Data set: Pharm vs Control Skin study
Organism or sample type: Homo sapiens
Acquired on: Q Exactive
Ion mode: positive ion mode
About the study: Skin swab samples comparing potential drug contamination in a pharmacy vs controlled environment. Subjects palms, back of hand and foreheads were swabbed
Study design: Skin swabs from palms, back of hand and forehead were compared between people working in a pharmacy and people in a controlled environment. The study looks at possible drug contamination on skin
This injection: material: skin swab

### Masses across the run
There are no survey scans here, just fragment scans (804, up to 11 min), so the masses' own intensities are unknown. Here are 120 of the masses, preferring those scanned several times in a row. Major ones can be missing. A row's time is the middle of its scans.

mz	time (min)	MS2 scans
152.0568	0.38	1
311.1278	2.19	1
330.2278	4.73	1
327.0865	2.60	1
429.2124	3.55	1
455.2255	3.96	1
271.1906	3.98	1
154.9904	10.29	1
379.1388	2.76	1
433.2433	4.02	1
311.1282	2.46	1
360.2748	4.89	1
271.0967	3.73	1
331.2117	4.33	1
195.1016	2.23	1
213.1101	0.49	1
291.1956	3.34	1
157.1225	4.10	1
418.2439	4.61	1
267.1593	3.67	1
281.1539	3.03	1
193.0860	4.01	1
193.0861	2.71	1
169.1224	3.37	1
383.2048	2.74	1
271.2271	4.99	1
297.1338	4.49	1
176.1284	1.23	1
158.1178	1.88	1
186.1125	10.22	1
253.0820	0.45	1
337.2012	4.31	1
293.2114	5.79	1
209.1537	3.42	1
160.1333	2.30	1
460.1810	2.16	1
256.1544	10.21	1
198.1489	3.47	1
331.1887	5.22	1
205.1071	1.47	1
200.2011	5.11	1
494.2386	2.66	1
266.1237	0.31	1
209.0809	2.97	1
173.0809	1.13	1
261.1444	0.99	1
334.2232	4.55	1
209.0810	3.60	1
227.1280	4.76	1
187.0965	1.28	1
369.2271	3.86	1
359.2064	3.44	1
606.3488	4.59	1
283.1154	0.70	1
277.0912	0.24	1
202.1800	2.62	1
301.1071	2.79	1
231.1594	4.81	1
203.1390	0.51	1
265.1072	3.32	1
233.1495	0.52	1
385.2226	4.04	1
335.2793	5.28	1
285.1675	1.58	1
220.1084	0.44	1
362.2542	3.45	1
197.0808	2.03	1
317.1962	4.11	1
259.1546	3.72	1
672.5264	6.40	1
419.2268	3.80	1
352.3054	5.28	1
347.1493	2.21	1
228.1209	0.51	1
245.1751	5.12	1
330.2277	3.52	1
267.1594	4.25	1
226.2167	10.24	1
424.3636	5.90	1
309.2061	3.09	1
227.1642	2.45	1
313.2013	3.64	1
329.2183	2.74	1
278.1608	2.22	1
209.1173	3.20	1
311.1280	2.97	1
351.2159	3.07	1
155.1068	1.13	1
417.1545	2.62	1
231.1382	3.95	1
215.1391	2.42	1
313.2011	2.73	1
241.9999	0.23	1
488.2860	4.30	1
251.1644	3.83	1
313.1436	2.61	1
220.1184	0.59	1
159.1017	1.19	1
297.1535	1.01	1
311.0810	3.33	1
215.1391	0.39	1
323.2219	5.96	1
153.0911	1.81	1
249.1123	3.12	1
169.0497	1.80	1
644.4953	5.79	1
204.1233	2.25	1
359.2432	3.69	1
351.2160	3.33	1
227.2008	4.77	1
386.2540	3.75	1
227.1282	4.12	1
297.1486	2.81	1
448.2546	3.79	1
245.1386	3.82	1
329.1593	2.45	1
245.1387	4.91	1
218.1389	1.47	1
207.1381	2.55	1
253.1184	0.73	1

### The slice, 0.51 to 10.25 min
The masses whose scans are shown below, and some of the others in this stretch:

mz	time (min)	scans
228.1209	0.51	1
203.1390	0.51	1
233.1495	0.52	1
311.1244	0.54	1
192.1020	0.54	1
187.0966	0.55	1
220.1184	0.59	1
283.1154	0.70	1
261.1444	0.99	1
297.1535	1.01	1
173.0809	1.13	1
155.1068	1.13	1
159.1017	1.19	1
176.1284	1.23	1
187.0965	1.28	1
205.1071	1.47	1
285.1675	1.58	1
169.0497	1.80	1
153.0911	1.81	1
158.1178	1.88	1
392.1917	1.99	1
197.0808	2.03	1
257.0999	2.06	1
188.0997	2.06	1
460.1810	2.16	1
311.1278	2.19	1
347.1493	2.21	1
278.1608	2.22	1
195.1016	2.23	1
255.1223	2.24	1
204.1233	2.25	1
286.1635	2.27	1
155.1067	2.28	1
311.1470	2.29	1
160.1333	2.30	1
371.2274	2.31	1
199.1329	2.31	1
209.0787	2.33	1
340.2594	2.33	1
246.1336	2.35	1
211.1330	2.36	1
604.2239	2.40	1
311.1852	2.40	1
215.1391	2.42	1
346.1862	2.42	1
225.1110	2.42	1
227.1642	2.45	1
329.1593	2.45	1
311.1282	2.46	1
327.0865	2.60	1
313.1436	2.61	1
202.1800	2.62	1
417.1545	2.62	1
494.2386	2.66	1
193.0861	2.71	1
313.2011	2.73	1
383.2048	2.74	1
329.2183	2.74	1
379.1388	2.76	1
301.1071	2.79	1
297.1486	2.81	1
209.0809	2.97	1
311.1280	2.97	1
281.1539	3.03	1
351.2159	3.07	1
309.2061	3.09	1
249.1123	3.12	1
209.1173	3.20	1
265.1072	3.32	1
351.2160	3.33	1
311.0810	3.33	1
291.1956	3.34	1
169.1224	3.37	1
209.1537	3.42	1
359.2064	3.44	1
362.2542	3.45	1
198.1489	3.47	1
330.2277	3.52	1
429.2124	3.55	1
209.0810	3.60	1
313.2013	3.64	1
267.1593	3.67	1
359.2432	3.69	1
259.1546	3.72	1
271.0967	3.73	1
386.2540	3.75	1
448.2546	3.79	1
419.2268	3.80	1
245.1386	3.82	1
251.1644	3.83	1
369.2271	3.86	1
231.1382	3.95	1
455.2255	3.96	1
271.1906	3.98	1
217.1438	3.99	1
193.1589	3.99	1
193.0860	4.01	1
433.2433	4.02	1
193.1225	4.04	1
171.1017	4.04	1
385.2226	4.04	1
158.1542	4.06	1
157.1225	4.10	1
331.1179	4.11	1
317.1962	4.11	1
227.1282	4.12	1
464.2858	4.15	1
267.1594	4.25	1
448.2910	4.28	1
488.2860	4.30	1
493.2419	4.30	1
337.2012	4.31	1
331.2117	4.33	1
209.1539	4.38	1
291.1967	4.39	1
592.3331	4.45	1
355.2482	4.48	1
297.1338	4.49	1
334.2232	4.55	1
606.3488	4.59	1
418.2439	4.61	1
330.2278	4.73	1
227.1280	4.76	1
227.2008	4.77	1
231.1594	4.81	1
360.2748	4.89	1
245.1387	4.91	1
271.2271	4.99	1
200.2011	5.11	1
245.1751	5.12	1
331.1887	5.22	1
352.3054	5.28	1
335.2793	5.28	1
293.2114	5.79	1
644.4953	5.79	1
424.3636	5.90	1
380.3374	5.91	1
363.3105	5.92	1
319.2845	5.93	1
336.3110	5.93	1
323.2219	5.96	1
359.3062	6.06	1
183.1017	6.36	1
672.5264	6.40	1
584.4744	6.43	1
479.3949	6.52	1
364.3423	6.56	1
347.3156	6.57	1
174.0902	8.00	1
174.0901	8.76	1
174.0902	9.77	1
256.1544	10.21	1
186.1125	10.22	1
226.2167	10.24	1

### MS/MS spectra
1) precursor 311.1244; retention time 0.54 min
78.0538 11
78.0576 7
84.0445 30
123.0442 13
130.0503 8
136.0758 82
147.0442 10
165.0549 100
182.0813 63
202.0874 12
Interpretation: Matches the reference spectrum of Glutamyltyrosine. Formula C14H18N2O6, ion [M+H]+, structure C(CC(N)C(=O)O)C(O)=NC(Cc1ccc(O)cc1)C(=O)O. Stereochemistry is not determined. Belongs to Organic acids and derivatives / Carboxylic acids and derivatives.
Peaks: 202.0874 C12H12NO2+ (loss of C2H7NO4) | 182.0813 C9H12NO3+ (loss of C5H7NO3) | 165.0549 C9H9O3+ (*C(Cc1ccc(O)cc1)C(=O)O) | 147.0442 C9H7O2+ (loss of C5H12N2O4) | 136.0758 C8H10NO+ tyrosine immonium | 130.0503 C5H8NO3+ (loss of C9H11NO3) | 123.0442 C7H7O2+ (loss of C7H12N2O4) | 84.0445 C4H6NO+

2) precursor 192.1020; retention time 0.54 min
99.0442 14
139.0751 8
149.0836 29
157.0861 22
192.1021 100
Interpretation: The ion is C11H14NO2+. Estimated probability 0.95.
Peaks: 192.1021 C11H14NO2+ precursor | 149.0836 C9H11NO+• | 139.0751 C8H11O2+ (loss of C3H3N) | 99.0442 C5H7O2+ (loss of C6H7N)

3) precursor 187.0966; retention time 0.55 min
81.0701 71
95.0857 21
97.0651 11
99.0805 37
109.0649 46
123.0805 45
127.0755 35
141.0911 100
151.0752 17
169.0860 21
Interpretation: The ion is C9H15O4+. Estimated probability 1.00.
Peaks: 169.0860 C9H13O3+ (loss of H2O) | 151.0752 C9H11O2+ (loss of 2 H2O) | 141.0911 C8H13O2+ (loss of CH2O2) | 127.0755 C7H11O2+ (loss of C2H4O2) | 109.0649 C7H9O+ (loss of C2H6O3) | 99.0805 C6H11O+ (loss of C3H4O3) | 97.0651 C6H9O+ (loss of C3H6O3) | 95.0857 C7H11+ (loss of C2H4O4) | 81.0701 C6H9+ (loss of C3H6O4)

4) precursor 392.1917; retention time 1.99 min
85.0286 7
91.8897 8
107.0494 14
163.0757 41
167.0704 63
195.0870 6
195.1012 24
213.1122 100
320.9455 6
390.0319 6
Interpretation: [M+NH4]+ of C17H26O9; a weak lead is Dihydrosyringin, COc1cc(CCCO)cc(OC)c1OC1OC(CO)C(O)C(O)C1O or something close to it. Estimated probability 0.59. Class: Organooxygen compounds.
Peaks: 213.1122 C11H17O4+ (loss of C6H13NO5) | 195.1012 C11H15O3+ (loss of C6H15NO6) | 195.0870 C7H15O6+ (loss of C10H15NO3) | 167.0704 C9H11O3+ | 163.0757 C10H11O2+ | 107.0494 C7H7O+ | 85.0286 C4H5O2+

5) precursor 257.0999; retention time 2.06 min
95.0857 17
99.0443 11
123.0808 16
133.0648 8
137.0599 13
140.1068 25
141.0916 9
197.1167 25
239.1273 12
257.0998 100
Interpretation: C10H18NaO6+; most likely C10H18O6 as [M+Na]+. No structure assigned. Estimated probability 0.93. Class: Hydroxy acids and derivatives. This ion alone may not settle the call.
Peaks: 257.0998 C10H18NaO6+ precursor | 141.0916 C8H13O2+ (loss of C2H5NaO4) | 137.0599 C8H9O2+ | 133.0648 C9H9O+ | 99.0443 C5H7O2+ (loss of C5H11NaO4) | 95.0857 C7H11+ (loss of C3H7NaO6)

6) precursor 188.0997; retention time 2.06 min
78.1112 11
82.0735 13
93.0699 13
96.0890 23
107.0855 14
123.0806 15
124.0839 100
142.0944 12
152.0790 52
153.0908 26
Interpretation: The ion is C9H15O4+. What was isolated is the M+1 isotope of that ion.

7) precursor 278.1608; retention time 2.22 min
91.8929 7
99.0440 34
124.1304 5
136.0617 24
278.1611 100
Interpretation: Ion formula probably C12H24NO6+. This scan alone may not settle the call.

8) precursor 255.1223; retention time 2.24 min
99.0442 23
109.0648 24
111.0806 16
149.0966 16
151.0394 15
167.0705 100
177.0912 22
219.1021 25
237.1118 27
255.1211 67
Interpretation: Losses from the precursor: H2O to 237.1118, 2 H2O to 219.1021, C6H10O4 to 109.0648. Ranked ion formulas (unconfirmed): C13H19O5+ 0.90. If C13H19O5+: fragments: 237.1118 C13H17O4+, 219.1021 C13H15O3+, 177.0912 C11H13O2+, 167.0705 C9H11O3+, 151.0394 C8H7O3+, 149.0966 C10H13O+, 111.0806 C7H11O+, 109.0648 C7H9O+, 99.0442 C5H7O2+. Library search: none.

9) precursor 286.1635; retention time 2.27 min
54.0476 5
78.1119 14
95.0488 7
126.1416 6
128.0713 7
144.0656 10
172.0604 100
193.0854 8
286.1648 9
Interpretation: Small ions: 172.0604 C7H10NO4+, 144.0656 C6H10NO3+, 95.0488 C6H7O+. Formula: undetermined. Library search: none.

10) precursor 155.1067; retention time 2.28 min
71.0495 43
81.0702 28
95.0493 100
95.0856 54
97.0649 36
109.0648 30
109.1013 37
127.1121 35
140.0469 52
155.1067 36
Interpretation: C9H15O2+; most likely C9H14O2 as [M+H]+. No structure assigned. Estimated probability 0.82.
Peaks: 155.1067 C9H15O2+ precursor | 127.1121 C8H15O+ (loss of CO) | 109.1013 C8H13+ (loss of CH2O2) | 109.0648 C7H9O+ (loss of C2H6O) | 97.0649 C6H9O+ (loss of C3H6O) | 95.0856 C7H11+ (loss of C2H4O2) | 95.0493 C6H7O+ (loss of C3H8O) | 81.0702 C6H9+ (loss of C3H6O2) | 71.0495 C4H7O+ (loss of C5H8O)

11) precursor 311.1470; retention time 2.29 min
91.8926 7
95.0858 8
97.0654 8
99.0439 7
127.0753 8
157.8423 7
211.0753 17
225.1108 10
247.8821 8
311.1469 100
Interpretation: Ion formula probably C14H24NaO6+. This ion alone may not settle the call.

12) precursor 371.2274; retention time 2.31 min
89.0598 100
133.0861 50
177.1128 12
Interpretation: Likely Octaethylene glycol, OCCOCCOCCOCCOCCOCCOCCOCCO (C16H34O9, [M+H]+). Estimated probability 0.73. Class: Organooxygen compounds.
Peaks: 177.1128 C8H17O4+ (*CCOCCOCCOCCO) | 133.0861 C6H13O3+ (*CCOCCOCCO) | 89.0598 C4H9O2+ (*CCOCCO)
Candidates for C16H34O9 [M+H]+, with the chance of each: 0.73 Octaethylene glycol, OCCOCCOCCOCCOCCOCCOCCOCCO | 0.27 something else

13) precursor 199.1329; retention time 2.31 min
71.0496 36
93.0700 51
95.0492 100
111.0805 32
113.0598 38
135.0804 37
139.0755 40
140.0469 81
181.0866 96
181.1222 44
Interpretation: C11H19O3+; most likely C11H18O3 as [M+H]+. No structure assigned. Estimated probability 0.84.
Peaks: 181.1222 C11H17O2+ (loss of H2O) | 139.0755 C8H11O2+ (loss of C3H8O) | 135.0804 C9H11O+ | 113.0598 C6H9O2+ (loss of C5H10O) | 111.0805 C7H11O+ (loss of C4H8O2) | 95.0492 C6H7O+ (loss of C5H12O2) | 93.0700 C7H9+ (loss of C4H10O3) | 71.0496 C4H7O+ (loss of C7H12O2)

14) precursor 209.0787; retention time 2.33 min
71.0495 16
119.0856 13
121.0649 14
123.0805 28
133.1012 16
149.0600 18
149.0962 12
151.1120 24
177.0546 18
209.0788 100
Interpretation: C9H14NaO4+; most likely C9H14O4 as [M+Na]+. No structure assigned. This ion alone may not settle the call. Estimated probability 0.79.
Peaks: 209.0788 C9H14NaO4+ precursor | 149.0600 C9H9O2+ | 121.0649 C8H9O+ | 71.0495 C4H7O+ (loss of C5H7NaO3)

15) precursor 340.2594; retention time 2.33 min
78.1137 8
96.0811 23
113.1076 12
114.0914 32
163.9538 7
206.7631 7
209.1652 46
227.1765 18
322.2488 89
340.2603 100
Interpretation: Likely O=C1CCCCCNC(=O)CCCCCNC(=O)CCCCCN1 (C18H33N3O3, [M+H]+). Estimated probability 0.73. Class: Lactams.
Peaks: 340.2603 C18H34N3O3+ precursor | 322.2488 C18H32N3O2+ (loss of H2O) | 227.1765 C12H23N2O2+ (loss of C6H11NO) | 209.1652 C12H21N2O+ (loss of C6H13NO2) | 114.0914 C6H12NO+ | 113.1076 C6H13N2+ | 96.0811 C6H10N+
Candidates for C18H33N3O3 [M+H]+, with the chance of each: 0.73 O=C1CCCCCNC(=O)CCCCCNC(=O)CCCCCN1 | 0.27 something else

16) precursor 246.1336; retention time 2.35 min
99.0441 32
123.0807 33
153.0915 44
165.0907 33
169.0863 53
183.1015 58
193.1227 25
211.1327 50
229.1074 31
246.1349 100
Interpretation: C11H20NO5+; most likely C11H16O5 as [M+NH4]+. No structure assigned. Estimated probability 0.80.
Peaks: 246.1349 C11H20NO5+ precursor | 229.1074 C11H17O5+ (loss of NH3) | 183.1015 C10H15O3+ (loss of CH5NO2) | 169.0863 C9H13O3+ (loss of C2H7NO2) | 165.0907 C10H13O2+ | 153.0915 C9H13O2+ (loss of C2H7NO3) | 99.0441 C5H7O2+ (loss of C6H13NO3)

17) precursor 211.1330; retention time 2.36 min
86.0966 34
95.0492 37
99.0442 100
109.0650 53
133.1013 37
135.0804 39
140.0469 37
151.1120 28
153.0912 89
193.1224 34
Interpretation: Losses from the precursor: H2O to 193.1224, C2H4O2 to 151.1120. Small ions: 153.0912 C9H13O2+, 151.1120 C10H15O+, 135.0804 C9H11O+, 133.1013 C10H13+, 109.0650 C7H9O+, 99.0442 C5H7O2+, 95.0492 C6H7O+, 86.0966 C5H12N+. Often a marker: 86.0966 (leucine or isoleucine immonium); isomers are possible. Formula: undetermined. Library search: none.

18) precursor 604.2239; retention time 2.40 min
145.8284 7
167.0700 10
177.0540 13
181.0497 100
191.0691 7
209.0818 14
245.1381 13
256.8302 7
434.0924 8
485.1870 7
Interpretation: [M+NH4]+ of C26H34O15; a weak lead is COc1cc(C(=O)OCC2OC(OC(CO)C(O)c3cc(OC)c(O)c(OC)c3)C(O)C(O)C2O)cc(OC)c1O or something close to it. Estimated probability 0.51. Class: Tannins.
Peaks: 485.1870 C19H33O14+ (loss of C7H5NO) | 434.0924 C16H20NO13+ (loss of C10H18O2) | 245.1381 C12H21O5+ | 209.0818 C11H13O4+ | 181.0497 C9H9O4+ | 177.0540 C10H9O3+ | 167.0700 C9H11O3+
Candidates for C26H34O15 [M+NH4]+, with the chance of each: 0.34 COc1cc(C(=O)OCC2OC(OC(CO)C(O)c3cc(OC)c(O)c(OC)c3)C(O)C(O)C2O)cc(OC)c1O | 0.04 COc1cc(C(=O)OCC2OC(Oc3c(OC)cc(C(O)C(O)CO)cc3OC)C(O)C(O)C2O)cc(OC)c1O (in silico) | 0.62 something else

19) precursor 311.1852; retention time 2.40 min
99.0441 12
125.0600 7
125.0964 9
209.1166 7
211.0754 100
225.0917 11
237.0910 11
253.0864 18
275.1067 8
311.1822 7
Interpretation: Ion formula probably C17H27O5+. This scan alone may not settle the call. Some main peaks are unassigned, so the spectrum may be mixed.

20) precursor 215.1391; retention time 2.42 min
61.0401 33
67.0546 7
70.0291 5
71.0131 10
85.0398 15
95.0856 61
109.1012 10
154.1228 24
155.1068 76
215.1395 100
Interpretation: [M+H]+ of C10H18N2O3; best candidate, uncertain: Dethiobiotin, CC1NC(=O)NC1CCCCCC(=O)O. Estimated probability 0.59.
Peaks: 215.1395 C10H19N2O3+ precursor | 155.1068 C9H15O2+ (loss of CH4N2O) | 154.1228 C9H16NO+ (loss of CH3NO2) | 109.1012 C8H13+ (loss of C2H6N2O3) | 95.0856 C7H11+ (loss of C3H8N2O3) | 85.0398 C3H5N2O+ (loss of C7H14O2) | 71.0131 C3H3O2+ (loss of C7H16N2O) | 70.0291 C3H4NO+ (loss of C7H15NO2) | 67.0546 C5H7+ (loss of C5H12N2O3)
Candidates for C10H18N2O3 [M+H]+, with the chance of each: 0.59 Dethiobiotin, CC1NC(=O)NC1CCCCCC(=O)O | 0.41 something else

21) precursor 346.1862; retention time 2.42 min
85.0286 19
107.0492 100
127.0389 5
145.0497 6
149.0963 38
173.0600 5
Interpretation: [M+NH4]+ of C16H24O7; probably Rhododendrin, CC(CCc1ccc(O)cc1)OC1OC(CO)C(O)C(O)C1O or a near isomer. Estimated probability 0.70. Class: Fatty Acyls.
Peaks: 173.0600 C11H9O2+ | 149.0963 C10H13O+ (loss of C6H15NO6) | 145.0497 C6H9O4+ | 127.0389 C6H7O3+ | 107.0492 C7H7O+ | 85.0286 C4H5O2+

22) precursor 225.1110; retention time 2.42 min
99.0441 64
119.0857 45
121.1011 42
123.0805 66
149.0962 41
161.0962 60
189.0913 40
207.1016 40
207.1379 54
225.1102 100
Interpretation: Losses from the precursor: H2O to 207.1016, CH2O2 + H2O to 161.0962. Small ions: 149.0962 C10H13O+, 121.1011 C9H13+, 119.0857 C9H11+, 99.0441 C5H7O2+. Formula: undetermined. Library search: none.

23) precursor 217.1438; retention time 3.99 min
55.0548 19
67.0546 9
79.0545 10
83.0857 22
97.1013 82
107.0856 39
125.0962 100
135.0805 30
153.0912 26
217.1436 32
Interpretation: [M+H]+ of C11H20O4; a weak lead is azelaic acid monoethyl ester, CCOC(=O)CCCCCCCC(=O)O or something close to it. Estimated probability 0.51.
Peaks: 217.1436 C11H21O4+ precursor | 153.0912 C9H13O2+ | 135.0805 C9H11O+ | 125.0962 C8H13O+ (loss of C3H8O3) | 107.0856 C8H11+ | 97.1013 C7H13+ (loss of C4H8O4) | 83.0857 C6H11+ (loss of C5H10O4) | 79.0545 C6H7+ | 67.0546 C5H7+ (loss of C6H14O4) | 55.0548 C4H7+ (loss of C7H14O4)
Candidates for C11H20O4 [M+H]+, with the chance of each: 0.47 azelaic acid monoethyl ester, CCOC(=O)CCCCCCCC(=O)O | 0.03 Undecanedioic acid, O=C(O)CCCCCCCCCC(=O)O | 0.50 something else

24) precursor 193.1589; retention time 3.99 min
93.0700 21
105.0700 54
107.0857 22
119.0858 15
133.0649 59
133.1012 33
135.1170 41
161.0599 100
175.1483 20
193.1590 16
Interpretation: The ion is C13H21O+. Estimated probability 1.00.
Peaks: 193.1590 C13H21O+ precursor | 175.1483 C13H19+ (loss of H2O) | 135.1170 C10H15+ (loss of C3H6O) | 133.1012 C10H13+ (loss of C3H8O) | 119.0858 C9H11+ (loss of C4H10O) | 107.0857 C8H11+ (loss of C5H10O) | 105.0700 C8H9+ (loss of C5H12O) | 93.0700 C7H9+ (loss of C6H12O)

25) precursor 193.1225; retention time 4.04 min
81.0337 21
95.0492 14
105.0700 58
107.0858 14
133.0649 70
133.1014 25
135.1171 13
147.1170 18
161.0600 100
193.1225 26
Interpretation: The ion is C12H17O2+. Estimated probability 1.00.
Peaks: 193.1225 C12H17O2+ precursor | 147.1170 C11H15+ (loss of CH2O2) | 135.1171 C10H15+ (loss of C2H2O2) | 133.1014 C10H13+ (loss of C2H4O2) | 133.0649 C9H9O+ (loss of C3H8O) | 107.0858 C8H11+ (loss of C4H6O2) | 105.0700 C8H9+ (loss of C4H8O2) | 95.0492 C6H7O+ (loss of C6H10O) | 81.0337 C5H5O+ (loss of C7H12O)

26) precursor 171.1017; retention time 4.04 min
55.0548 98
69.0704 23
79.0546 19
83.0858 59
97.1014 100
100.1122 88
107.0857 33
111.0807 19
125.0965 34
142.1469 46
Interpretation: C9H15O3+; most likely C9H14O3 as [M+H]+. No structure assigned. Estimated probability 0.78.
Peaks: 125.0965 C8H13O+ (loss of CH2O2) | 111.0807 C7H11O+ (loss of C2H4O2) | 107.0857 C8H11+ (loss of CH2O2 + H2O) | 97.1014 C7H13+ (loss of C2H2O3) | 83.0858 C6H11+ (loss of C3H4O3) | 79.0546 C6H7+ (loss of C3H8O3) | 69.0704 C5H9+ (loss of C4H6O3) | 55.0548 C4H7+ (loss of C5H8O3)

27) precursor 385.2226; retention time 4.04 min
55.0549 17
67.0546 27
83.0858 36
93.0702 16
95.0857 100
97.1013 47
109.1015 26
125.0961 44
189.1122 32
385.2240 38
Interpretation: Ion formula probably C20H33O7+. This scan alone may not settle the call. Estimated probability 0.80.
Peaks: 385.2240 C20H33O7+ precursor | 189.1122 C9H17O4+ (loss of C11H16O3) | 125.0961 C8H13O+ | 109.1015 C8H13+ | 97.1013 C7H13+ | 95.0857 C7H11+ | 93.0702 C7H9+ | 83.0858 C6H11+ | 67.0546 C5H7+ | 55.0549 C4H7+

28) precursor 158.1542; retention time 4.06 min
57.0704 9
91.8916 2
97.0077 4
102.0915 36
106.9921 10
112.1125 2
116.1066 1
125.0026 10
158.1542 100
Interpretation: C9H20NO+; most likely C9H19NO as [M+H]+. No structure assigned. Estimated probability 0.82.
Peaks: 158.1542 C9H20NO+ precursor | 116.1066 C6H14NO+ (loss of C3H6) | 112.1125 C7H14N+ (loss of C2H6O) | 102.0915 C5H12NO+ (loss of C4H8) | 57.0704 C4H9+ (loss of C5H11NO)

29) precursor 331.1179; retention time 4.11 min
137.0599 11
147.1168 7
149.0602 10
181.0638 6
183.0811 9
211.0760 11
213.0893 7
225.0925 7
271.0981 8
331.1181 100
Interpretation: C18H19O6+; most likely C18H18O6 as [M+H]+. No structure assigned. Estimated probability 0.70.
Peaks: 331.1181 C18H19O6+ precursor | 211.0760 C14H11O2+ (loss of C4H8O4) | 183.0811 C13H11O+ (loss of C5H8O5) | 149.0602 C9H9O2+ (loss of C9H10O4) | 147.1168 C11H15+ (loss of C7H4O6) | 137.0599 C8H9O2+ (loss of C10H10O4)
Candidates for C18H18O6 [M+H]+, with the chance of each: 0.07 CC(=O)OCc1cc(-c2ccc(O)c(COC(C)=O)c2)ccc1O | 0.04 Ficusal, COc1cc(C2Oc3c(OC)cc(C=O)cc3C2CO)ccc1O | 0.89 something else

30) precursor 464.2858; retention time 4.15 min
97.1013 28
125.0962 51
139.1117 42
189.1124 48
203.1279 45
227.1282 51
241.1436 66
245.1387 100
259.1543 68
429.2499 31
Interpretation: Ion formula probably C22H42NO9+.
Peaks: 429.2499 C22H37O8+ (loss of H2O + NH3) | 259.1543 C13H23O5+ | 245.1387 C12H21O5+ | 241.1436 C13H21O4+ | 227.1282 C12H19O4+ | 203.1279 C10H19O4+ | 189.1124 C9H17O4+ | 139.1117 C9H15O+ | 125.0962 C8H13O+ | 97.1013 C7H13+

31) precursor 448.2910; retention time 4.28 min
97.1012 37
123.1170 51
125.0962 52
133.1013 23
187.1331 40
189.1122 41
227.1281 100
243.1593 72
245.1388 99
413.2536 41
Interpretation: Ion formula probably C22H42NO8+.
Peaks: 413.2536 C22H37O7+ (loss of H2O + NH3) | 245.1388 C12H21O5+ | 243.1593 C13H23O4+ | 227.1281 C12H19O4+ | 189.1122 C9H17O4+ | 187.1331 C10H19O3+ | 133.1013 C10H13+ | 125.0962 C8H13O+ | 123.1170 C9H15+ | 97.1012 C7H13+

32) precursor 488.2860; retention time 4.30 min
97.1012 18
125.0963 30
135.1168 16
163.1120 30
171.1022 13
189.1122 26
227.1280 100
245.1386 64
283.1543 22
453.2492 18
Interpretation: Ion formula probably C24H42NO9+. This ion alone may not settle the call. Estimated probability 0.71.
Peaks: 453.2492 C24H37O8+ (loss of H2O + NH3) | 283.1543 C15H23O5+ | 245.1386 C12H21O5+ | 227.1280 C12H19O4+ | 189.1122 C9H17O4+ | 171.1022 C9H15O3+ | 163.1120 C11H15O+ | 135.1168 C10H15+ | 125.0963 C8H13O+ | 97.1012 C7H13+

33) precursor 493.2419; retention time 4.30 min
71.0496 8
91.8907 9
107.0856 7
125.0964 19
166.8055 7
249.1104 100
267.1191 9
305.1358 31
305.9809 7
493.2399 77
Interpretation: Ion formula probably C24H38NaO9+. Estimated probability 0.72.
Peaks: 493.2399 C24H38NaO9+ precursor | 305.1358 C15H22NaO5+ (loss of C9H16O4) | 249.1104 C12H18NaO4+ | 125.0964 C8H13O+ | 107.0856 C8H11+ | 71.0496 C4H7O+

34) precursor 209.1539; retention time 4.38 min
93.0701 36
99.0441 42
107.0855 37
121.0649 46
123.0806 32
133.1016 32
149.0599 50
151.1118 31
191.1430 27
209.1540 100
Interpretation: C13H21O2+; most likely C13H20O2 as [M+H]+. No structure assigned. Estimated probability 0.80.
Peaks: 209.1540 C13H21O2+ precursor | 191.1430 C13H19O+ (loss of H2O) | 151.1118 C10H15O+ (loss of C3H6O) | 133.1016 C10H13+ (loss of C3H8O2) | 121.0649 C8H9O+ (loss of C5H12O) | 107.0855 C8H11+ (loss of C5H10O2) | 99.0441 C5H7O2+ (loss of C8H14) | 93.0701 C7H9+ (loss of C6H12O2)
Candidates for C13H20O2 [M+H]+, with the chance of each: 0.10 CC(=O)C=CC12OC1(C)CCCC2(C)C | 0.06 hydroxy-beta-ionone, CC(=O)C=CC1=C(C)CC(O)CC1(C)C | 0.84 something else

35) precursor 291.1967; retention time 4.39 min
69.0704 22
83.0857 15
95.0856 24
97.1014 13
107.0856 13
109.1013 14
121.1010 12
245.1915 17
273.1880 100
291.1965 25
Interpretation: Ion formula probably C18H27O3+. Estimated probability 0.85.
Peaks: 291.1965 C18H27O3+ precursor | 121.1010 C9H13+ (loss of C9H14O3) | 109.1013 C8H13+ (loss of C10H14O3) | 107.0856 C8H11+ (loss of C10H16O3) | 97.1014 C7H13+ (loss of C11H14O3) | 95.0856 C7H11+ (loss of C11H16O3) | 83.0857 C6H11+ | 69.0704 C5H9+

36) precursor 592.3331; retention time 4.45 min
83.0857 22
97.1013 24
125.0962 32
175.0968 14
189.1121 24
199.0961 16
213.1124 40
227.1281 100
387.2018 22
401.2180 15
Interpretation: Ion formula probably C28H50NO12+.
Peaks: 401.2180 C20H33O8+ (loss of C8H17NO4) | 387.2018 C19H31O8+ | 227.1281 C12H19O4+ | 213.1124 C11H17O4+ | 199.0961 C10H15O4+ | 189.1121 C9H17O4+ | 175.0968 C8H15O4+ | 125.0962 C8H13O+ | 97.1013 C7H13+ | 83.0857 C6H11+

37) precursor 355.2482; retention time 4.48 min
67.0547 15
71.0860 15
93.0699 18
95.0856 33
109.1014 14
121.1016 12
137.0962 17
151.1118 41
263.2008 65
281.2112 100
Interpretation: C20H35O5+; most likely C20H34O5 as [M+H]+. No structure assigned. Estimated probability 0.79.
Peaks: 281.2112 C17H29O3+ (loss of C3H6O2) | 263.2008 C17H27O2+ (loss of C3H8O3) | 151.1118 C10H15O+ | 137.0962 C9H13O+ | 121.1016 C9H13+ | 109.1014 C8H13+ | 95.0856 C7H11+ | 93.0699 C7H9+ | 71.0860 C5H11+ | 67.0547 C5H7+

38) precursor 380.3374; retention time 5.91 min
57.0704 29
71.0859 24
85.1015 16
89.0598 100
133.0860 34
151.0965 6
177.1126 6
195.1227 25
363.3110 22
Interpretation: [M+NH4]+ of C20H42O5; probably 3,6,9,12-Tetraoxatetracosan-1-ol, CCCCCCCCCCCCOCCOCCOCCOCCO or a near isomer. Estimated probability 0.80. Class: Organooxygen compounds.
Peaks: 363.3110 C20H43O5+ (loss of NH3) | 195.1227 C8H19O5+ (loss of C12H27N) | 151.0965 C6H15O4+ | 85.1015 C6H13+ | 71.0859 C5H11+ | 57.0704 C4H9+

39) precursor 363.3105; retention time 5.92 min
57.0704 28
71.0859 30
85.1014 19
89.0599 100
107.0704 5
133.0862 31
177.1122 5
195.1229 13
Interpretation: Elutes with scan 38, and the two masses fit one molecule, C20H42O5, as [M+NH4]+ there and [M+H]+ here. [M+H]+ of 3,6,9,12-Tetraoxatetracosan-1-ol (C20H42O5); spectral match. CCCCCCCCCCCCOCCOCCOCCOCCO Chain isomers are possible.
Peaks: 195.1229 C8H19O5+ (loss of C12H24) | 107.0704 C4H11O3+ | 85.1014 C6H13+ | 71.0859 C5H11+ | 57.0704 C4H9+

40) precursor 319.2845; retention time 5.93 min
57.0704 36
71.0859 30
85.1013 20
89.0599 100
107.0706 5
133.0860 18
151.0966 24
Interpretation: Neutral formula C18H38O4 ([M+H]+); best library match Triethylene Glycol Monododecyl Ether, SMILES CCCCCCCCCCCCOCCOCCOCCO. Chain, branch and double-bond positions are not determined.
Peaks: 151.0966 C6H15O4+ (loss of C12H24) | 107.0706 C4H11O3+ | 85.1013 C6H13+ | 71.0859 C5H11+ | 57.0704 C4H9+

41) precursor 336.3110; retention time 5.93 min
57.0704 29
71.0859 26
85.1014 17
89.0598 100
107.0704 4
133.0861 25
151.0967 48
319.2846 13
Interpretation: Elutes with scan 40, and the two masses fit one molecule, C18H38O4, as [M+H]+ there and [M+NH4]+ here. [M+NH4]+ of C18H38O4; probably Triethylene Glycol Monododecyl Ether, CCCCCCCCCCCCOCCOCCOCCO or a near isomer. Estimated probability 0.79. Class: Organooxygen compounds.
Peaks: 319.2846 C18H39O4+ (loss of NH3) | 151.0967 C6H15O4+ (loss of C12H27N) | 107.0704 C4H11O3+ | 85.1014 C6H13+ | 71.0859 C5H11+ | 57.0704 C4H9+

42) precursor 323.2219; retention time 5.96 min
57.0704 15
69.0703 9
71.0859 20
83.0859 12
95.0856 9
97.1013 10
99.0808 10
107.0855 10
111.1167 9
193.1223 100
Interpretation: Ion formula probably C19H31O4+. Estimated probability 0.78.
Peaks: 193.1223 C12H17O2+ (loss of C7H14O2) | 111.1167 C8H15+ | 107.0855 C8H11+ | 99.0808 C6H11O+ | 97.1013 C7H13+ | 95.0856 C7H11+ | 83.0859 C6H11+ | 71.0859 C5H11+ | 69.0703 C5H9+ | 57.0704 C4H9+

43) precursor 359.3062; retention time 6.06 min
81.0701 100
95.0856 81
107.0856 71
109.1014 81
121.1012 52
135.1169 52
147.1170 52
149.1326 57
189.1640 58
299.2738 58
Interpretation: Ion formula probably C23H39N2O+. This scan alone may not settle the call. Estimated probability 0.81.
Peaks: 299.2738 C22H35+ (loss of CH4N2O) | 189.1640 C14H21+ (loss of C9H18N2O) | 149.1326 C11H17+ | 147.1170 C11H15+ | 135.1169 C10H15+ | 121.1012 C9H13+ | 109.1014 C8H13+ | 107.0856 C8H11+ | 95.0856 C7H11+ | 81.0701 C6H9+

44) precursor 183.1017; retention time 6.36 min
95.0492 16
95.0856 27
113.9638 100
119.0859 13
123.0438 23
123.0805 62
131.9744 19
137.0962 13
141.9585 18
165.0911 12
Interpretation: C10H15O3+; most likely C10H14O3 as [M+H]+. No structure assigned. Estimated probability 0.81.
Peaks: 165.0911 C10H13O2+ (loss of H2O) | 137.0962 C9H13O+ (loss of CH2O2) | 123.0438 C7H7O2+ (loss of C3H8O) | 119.0859 C9H11+ (loss of CH2O2 + H2O) | 95.0856 C7H11+ (loss of C3H4O3) | 95.0492 C6H7O+ (loss of C4H8O2)

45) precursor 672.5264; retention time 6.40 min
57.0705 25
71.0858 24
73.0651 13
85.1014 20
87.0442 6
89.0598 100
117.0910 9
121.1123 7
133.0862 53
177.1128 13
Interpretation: [M+NH4]+ of C34H70O11; a weak lead is CCCCCCCCCCCCCCOCCOCCOCCOCCOCCOCCOCCOCCOCCOCCO or something close to it. Estimated probability 0.59. Class: Organooxygen compounds.
Peaks: 177.1128 C8H17O4+ | 133.0862 C6H13O3+ | 117.0910 C6H13O2+ | 89.0598 C4H9O2+ | 87.0442 C4H7O2+ | 85.1014 C6H13+ | 73.0651 C4H9O+ | 71.0858 C5H11+ | 57.0705 C4H9+

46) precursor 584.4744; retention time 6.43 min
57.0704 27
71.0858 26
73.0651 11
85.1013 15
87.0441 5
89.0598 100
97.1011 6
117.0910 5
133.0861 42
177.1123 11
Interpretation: [M+NH4]+ of C30H62O9; a weak lead is CCCCCCCCCCCCCCOCCOCCOCCOCCOCCOCCOCCOCCO or something close to it. Estimated probability 0.60. Class: Organooxygen compounds.
Peaks: 177.1123 C8H17O4+ | 133.0861 C6H13O3+ | 117.0910 C6H13O2+ | 97.1011 C7H13+ | 89.0598 C4H9O2+ | 87.0441 C4H7O2+ | 85.1013 C6H13+ | 73.0651 C4H9O+ | 71.0858 C5H11+ | 57.0704 C4H9+

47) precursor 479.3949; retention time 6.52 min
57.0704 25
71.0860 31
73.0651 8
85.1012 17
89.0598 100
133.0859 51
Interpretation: [M+H]+ of C26H54O7; a weak lead is 3,6,9,12,15,18-Hexaoxadotriacontan-1-ol, CCCCCCCCCCCCCCOCCOCCOCCOCCOCCOCCO or something close to it. Estimated probability 0.67. Class: Organooxygen compounds.
Peaks: 85.1012 C6H13+ | 73.0651 C4H9O+ | 71.0860 C5H11+ | 57.0704 C4H9+

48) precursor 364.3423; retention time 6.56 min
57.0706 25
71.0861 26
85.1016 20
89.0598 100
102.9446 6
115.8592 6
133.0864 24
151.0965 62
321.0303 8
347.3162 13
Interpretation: [M+NH4]+ of C20H42O4; a weak lead is 2-[2-(2-tetradecoxyethoxy)ethoxy]ethanol, CCCCCCCCCCCCCCOCCOCCOCCO or something close to it. Estimated probability 0.52. Class: Organooxygen compounds.
Peaks: 347.3162 C20H43O4+ (loss of NH3) | 151.0965 C6H15O4+ | 85.1016 C6H13+ | 71.0861 C5H11+ | 57.0706 C4H9+
Candidates for C20H42O4 [M+NH4]+, with the chance of each: 0.44 2-[2-(2-tetradecoxyethoxy)ethoxy]ethanol, CCCCCCCCCCCCCCOCCOCCOCCO | 0.56 something else

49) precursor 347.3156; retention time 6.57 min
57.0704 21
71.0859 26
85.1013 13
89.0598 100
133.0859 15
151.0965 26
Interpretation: Comes out with scan 48, and together they fit one molecule, C20H42O4, as [M+NH4]+ there and [M+H]+ here. [M+H]+ of C20H42O4; a weak lead is 2-[2-(2-tetradecoxyethoxy)ethoxy]ethanol, CCCCCCCCCCCCCCOCCOCCOCCO or something close to it. Estimated probability 0.53. Class: Organooxygen compounds.
Peaks: 151.0965 C6H15O4+ (loss of C14H28) | 85.1013 C6H13+ | 71.0859 C5H11+ | 57.0704 C4H9+
Candidates for C20H42O4 [M+H]+, with the chance of each: 0.41 2-[2-(2-tetradecoxyethoxy)ethoxy]ethanol, CCCCCCCCCCCCCCOCCOCCOCCO | 0.59 something else

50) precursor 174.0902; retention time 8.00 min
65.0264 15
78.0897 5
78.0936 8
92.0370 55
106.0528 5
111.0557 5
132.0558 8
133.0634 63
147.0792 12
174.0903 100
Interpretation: Losses from the precursor: HCN to 147.0792. Small ions: 132.0558 C7H6N3+. Formula: undetermined. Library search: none.

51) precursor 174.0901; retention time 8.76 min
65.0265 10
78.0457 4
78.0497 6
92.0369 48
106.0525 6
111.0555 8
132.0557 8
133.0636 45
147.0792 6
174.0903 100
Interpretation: Losses from the precursor: HCN to 147.0792. Small ions: 132.0557 C7H6N3+. Formula: undetermined. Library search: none.

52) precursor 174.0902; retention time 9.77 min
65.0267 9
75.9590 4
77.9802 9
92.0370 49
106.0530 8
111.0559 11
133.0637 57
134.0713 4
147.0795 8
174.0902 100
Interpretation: Losses from the precursor: HCN to 147.0795. Small ions: 134.0713 C7H8N3+. Formula: undetermined. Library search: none.

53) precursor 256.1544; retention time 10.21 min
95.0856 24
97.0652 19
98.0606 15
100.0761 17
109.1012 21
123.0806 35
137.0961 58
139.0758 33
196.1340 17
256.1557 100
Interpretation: Ion formula probably C13H22NO4+. Estimated probability 0.81.
Peaks: 256.1557 C13H22NO4+ precursor | 196.1340 C11H18NO2+ (loss of C2H4O2) | 139.0758 C8H11O2+ (loss of C5H11NO2) | 137.0961 C9H13O+ (loss of C4H9NO3) | 109.1012 C8H13+ (loss of C5H9NO4) | 100.0761 C5H10NO+ (loss of C8H12O3) | 98.0606 C5H8NO+ (loss of C8H14O3) | 97.0652 C6H9O+ (loss of C7H13NO3) | 95.0856 C7H11+ (loss of C6H11NO4)

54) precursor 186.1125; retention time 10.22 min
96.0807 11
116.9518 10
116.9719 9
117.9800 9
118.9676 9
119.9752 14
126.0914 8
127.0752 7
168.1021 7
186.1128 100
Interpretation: The ion is C9H16NO3+. This scan alone may not settle the call.

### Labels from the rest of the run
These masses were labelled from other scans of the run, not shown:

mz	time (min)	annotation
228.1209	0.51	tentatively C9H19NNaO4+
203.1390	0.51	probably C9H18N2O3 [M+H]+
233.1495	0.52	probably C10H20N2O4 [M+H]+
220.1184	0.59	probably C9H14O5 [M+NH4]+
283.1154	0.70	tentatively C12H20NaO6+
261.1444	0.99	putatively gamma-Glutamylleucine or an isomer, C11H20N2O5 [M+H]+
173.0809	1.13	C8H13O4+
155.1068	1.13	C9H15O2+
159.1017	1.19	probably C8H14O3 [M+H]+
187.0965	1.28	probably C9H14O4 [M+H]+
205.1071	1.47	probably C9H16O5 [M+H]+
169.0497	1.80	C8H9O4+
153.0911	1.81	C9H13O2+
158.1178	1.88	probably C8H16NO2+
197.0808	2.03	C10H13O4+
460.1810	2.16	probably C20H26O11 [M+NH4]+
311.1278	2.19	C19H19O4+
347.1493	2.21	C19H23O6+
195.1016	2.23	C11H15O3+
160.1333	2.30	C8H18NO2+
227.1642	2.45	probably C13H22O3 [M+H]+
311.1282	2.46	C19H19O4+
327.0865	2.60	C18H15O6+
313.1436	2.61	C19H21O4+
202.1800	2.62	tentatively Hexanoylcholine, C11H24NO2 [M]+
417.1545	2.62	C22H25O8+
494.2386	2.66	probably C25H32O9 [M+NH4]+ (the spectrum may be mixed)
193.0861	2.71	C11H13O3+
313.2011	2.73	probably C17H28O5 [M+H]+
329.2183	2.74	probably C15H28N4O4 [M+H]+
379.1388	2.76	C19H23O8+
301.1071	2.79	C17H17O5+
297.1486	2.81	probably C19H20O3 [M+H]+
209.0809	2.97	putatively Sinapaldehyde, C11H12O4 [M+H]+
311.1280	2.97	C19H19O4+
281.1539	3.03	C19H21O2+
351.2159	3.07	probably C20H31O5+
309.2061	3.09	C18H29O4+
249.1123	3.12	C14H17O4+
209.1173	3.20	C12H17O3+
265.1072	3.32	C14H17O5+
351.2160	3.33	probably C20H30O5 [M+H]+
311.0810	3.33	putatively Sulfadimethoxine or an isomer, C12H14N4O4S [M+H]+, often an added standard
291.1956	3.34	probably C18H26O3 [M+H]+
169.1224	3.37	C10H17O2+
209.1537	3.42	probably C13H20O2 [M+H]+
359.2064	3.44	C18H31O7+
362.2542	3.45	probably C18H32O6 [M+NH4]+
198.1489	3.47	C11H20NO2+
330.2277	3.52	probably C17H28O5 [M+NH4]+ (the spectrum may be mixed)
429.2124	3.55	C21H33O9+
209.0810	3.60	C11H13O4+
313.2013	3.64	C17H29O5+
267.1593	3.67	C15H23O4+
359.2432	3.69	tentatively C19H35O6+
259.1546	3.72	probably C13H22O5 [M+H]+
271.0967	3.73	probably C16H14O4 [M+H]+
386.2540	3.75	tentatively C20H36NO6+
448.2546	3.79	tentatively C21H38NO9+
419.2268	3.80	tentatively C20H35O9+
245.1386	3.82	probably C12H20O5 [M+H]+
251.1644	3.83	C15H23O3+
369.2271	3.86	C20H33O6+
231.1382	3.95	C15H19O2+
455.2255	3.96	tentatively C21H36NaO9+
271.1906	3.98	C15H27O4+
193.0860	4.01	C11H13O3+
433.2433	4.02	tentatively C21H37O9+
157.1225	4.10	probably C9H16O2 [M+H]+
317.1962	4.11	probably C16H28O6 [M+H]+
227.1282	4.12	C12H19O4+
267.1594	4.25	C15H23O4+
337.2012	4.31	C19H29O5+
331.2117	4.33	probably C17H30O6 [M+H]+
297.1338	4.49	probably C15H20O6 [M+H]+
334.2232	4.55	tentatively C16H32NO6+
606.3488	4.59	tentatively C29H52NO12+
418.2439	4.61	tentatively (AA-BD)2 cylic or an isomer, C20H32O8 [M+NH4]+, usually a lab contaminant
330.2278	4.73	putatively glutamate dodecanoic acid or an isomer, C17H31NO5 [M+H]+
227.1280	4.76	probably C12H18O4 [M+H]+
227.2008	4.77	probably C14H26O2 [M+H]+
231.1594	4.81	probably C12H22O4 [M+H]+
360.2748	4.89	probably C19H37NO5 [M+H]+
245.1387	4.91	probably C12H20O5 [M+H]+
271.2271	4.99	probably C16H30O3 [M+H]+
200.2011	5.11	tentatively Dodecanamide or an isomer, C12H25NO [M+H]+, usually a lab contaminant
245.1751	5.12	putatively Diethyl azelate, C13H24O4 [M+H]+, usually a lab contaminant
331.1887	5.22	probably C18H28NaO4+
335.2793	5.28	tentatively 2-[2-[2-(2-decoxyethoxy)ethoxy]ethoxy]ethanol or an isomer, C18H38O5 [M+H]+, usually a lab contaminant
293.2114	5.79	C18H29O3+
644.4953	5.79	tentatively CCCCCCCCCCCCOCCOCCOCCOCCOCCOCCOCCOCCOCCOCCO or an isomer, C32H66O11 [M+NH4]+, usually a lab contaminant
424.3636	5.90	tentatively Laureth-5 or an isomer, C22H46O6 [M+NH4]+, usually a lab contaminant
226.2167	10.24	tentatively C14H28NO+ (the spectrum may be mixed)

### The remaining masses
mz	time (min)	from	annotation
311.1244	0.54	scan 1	putatively Glutamyltyrosine, C14H18N2O6 [M+H]+
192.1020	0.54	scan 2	C11H14NO2+
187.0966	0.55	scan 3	C9H15O4+
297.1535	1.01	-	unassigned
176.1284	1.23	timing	probably [M+NH4]+ of the molecule that gives 159.1017 (C8H14O3)
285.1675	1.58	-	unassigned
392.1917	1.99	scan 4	tentatively Dihydrosyringin or an isomer, C17H26O9 [M+NH4]+
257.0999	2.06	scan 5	probably C10H18O6 [M+Na]+
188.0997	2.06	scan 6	perhaps an isotope peak of C9H15O4+
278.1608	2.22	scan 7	tentatively C12H24NO6+
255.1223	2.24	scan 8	unassigned
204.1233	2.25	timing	probably [M+NH4]+ of the molecule that gives 209.0787 (C9H14O4)
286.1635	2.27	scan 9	unassigned
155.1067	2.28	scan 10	probably C9H14O2 [M+H]+
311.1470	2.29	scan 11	tentatively C14H24NaO6+
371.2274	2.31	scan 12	likely Octaethylene glycol, C16H34O9 [M+H]+, usually a lab contaminant
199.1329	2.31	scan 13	probably C11H18O3 [M+H]+
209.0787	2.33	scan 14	probably C9H14O4 [M+Na]+
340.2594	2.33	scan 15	likely O=C1CCCCCNC(=O)CCCCCNC(=O)CCCCCN1, C18H33N3O3 [M+H]+, usually a lab contaminant
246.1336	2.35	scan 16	probably C11H16O5 [M+NH4]+
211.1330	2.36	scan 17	unassigned
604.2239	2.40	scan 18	tentatively COc1cc(C(=O)OCC2OC(OC(CO)C(O)c3cc(OC)c(O)c(OC)c3)C(O)C(O)C2O)cc(OC)c1O or an isomer, C26H34O15 [M+NH4]+
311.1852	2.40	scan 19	tentatively C17H27O5+ (the spectrum may be mixed)
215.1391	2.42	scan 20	tentatively Dethiobiotin, C10H18N2O3 [M+H]+
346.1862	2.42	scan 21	likely Rhododendrin or an isomer, C16H24O7 [M+NH4]+
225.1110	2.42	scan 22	unassigned
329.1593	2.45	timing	probably [M+H]+ of the molecule that gives 346.1862 (likely Rhododendrin or an isomer)
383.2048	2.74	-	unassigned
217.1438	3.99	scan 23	tentatively azelaic acid monoethyl ester or an isomer, C11H20O4 [M+H]+
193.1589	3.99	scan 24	C13H21O+
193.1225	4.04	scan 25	C12H17O2+
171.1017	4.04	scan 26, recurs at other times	probably C9H14O3 [M+H]+ (perhaps background, or a peak's tail)
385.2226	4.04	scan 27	tentatively C20H33O7+
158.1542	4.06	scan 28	probably C9H19NO [M+H]+
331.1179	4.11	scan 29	probably C18H18O6 [M+H]+
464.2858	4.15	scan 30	tentatively C22H42NO9+
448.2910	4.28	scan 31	tentatively C22H42NO8+
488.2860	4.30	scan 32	tentatively C24H42NO9+
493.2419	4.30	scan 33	tentatively C24H38NaO9+
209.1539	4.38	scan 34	probably C13H20O2 [M+H]+
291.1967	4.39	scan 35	tentatively C18H27O3+
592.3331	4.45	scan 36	tentatively C28H50NO12+
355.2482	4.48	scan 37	probably C20H34O5 [M+H]+
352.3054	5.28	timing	probably [M+NH4]+ of the molecule that gives 335.2793 (C18H38O5), usually a lab contaminant
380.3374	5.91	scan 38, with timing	probably [M+NH4]+ of the molecule that gives 363.3105 (putatively 3,6,9,12-Tetraoxatetracosan-1-ol or an isomer), usually a lab contaminant
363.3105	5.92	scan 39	putatively 3,6,9,12-Tetraoxatetracosan-1-ol or an isomer, C20H42O5 [M+H]+, usually a lab contaminant
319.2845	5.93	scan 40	putatively Triethylene Glycol Monododecyl Ether or an isomer, C18H38O4 [M+H]+, usually a lab contaminant
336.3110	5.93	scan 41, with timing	probably [M+NH4]+ of the molecule that gives 319.2845 (putatively Triethylene Glycol Monododecyl Ether or an isomer), usually a lab contaminant
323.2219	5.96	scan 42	tentatively C19H31O4+
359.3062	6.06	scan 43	tentatively C23H39N2O+
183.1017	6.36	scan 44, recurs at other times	probably C10H14O3 [M+H]+ (perhaps background, or a peak's tail)
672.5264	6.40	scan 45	tentatively CCCCCCCCCCCCCCOCCOCCOCCOCCOCCOCCOCCOCCOCCOCCO or an isomer, C34H70O11 [M+NH4]+, usually a lab contaminant
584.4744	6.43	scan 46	tentatively CCCCCCCCCCCCCCOCCOCCOCCOCCOCCOCCOCCOCCO or an isomer, C30H62O9 [M+NH4]+, usually a lab contaminant
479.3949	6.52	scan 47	tentatively 3,6,9,12,15,18-Hexaoxadotriacontan-1-ol or an isomer, C26H54O7 [M+H]+, usually a lab contaminant
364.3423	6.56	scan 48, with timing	probably [M+NH4]+ of the molecule that gives 347.3156 (tentatively 2-[2-(2-tetradecoxyethoxy)ethoxy]ethanol or an isomer), usually a lab contaminant
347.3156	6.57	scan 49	tentatively 2-[2-(2-tetradecoxyethoxy)ethoxy]ethanol or an isomer, C20H42O4 [M+H]+, usually a lab contaminant
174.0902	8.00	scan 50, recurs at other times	unassigned (perhaps background, or a peak's tail)
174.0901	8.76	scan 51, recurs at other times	unassigned (perhaps background, or a peak's tail)
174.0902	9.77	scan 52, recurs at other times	unassigned (perhaps background, or a peak's tail)
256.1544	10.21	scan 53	tentatively C13H22NO4+
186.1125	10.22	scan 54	probably C9H16NO3+

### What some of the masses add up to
- At 1.19 min, 2 masses probably come from one molecule, C8H14O3: 159.1017 [M+H]+ and 176.1284 [M+NH4]+.
- At 2.33 min, 2 masses probably come from one molecule, C9H14O4: 209.0787 [M+Na]+ and 204.1233 [M+NH4]+.
- At 2.42 min, 2 masses probably come from one molecule, likely Rhododendrin or an isomer (C16H24O7): 346.1862 [M+NH4]+ and 329.1593 [M+H]+.
- At 5.28 min, 2 masses probably come from one molecule, tentatively 2-[2-[2-(2-decoxyethoxy)ethoxy]ethoxy]ethanol or an isomer (C18H38O5), usually a lab contaminant: 335.2793 [M+H]+ and 352.3054 [M+NH4]+.
- At 5.92 min, 2 masses probably come from one molecule, putatively 3,6,9,12-Tetraoxatetracosan-1-ol or an isomer (C20H42O5), usually a lab contaminant: 363.3105 [M+H]+ and 380.3374 [M+NH4]+.
- At 5.93 min, 2 masses probably come from one molecule, putatively Triethylene Glycol Monododecyl Ether or an isomer (C18H38O4), usually a lab contaminant: 319.2845 [M+H]+ and 336.3110 [M+NH4]+.
- At 6.57 min, 2 masses probably come from one molecule, tentatively 2-[2-(2-tetradecoxyethoxy)ethoxy]ethanol or an isomer (C20H42O4), usually a lab contaminant: 347.3156 [M+H]+ and 364.3423 [M+NH4]+.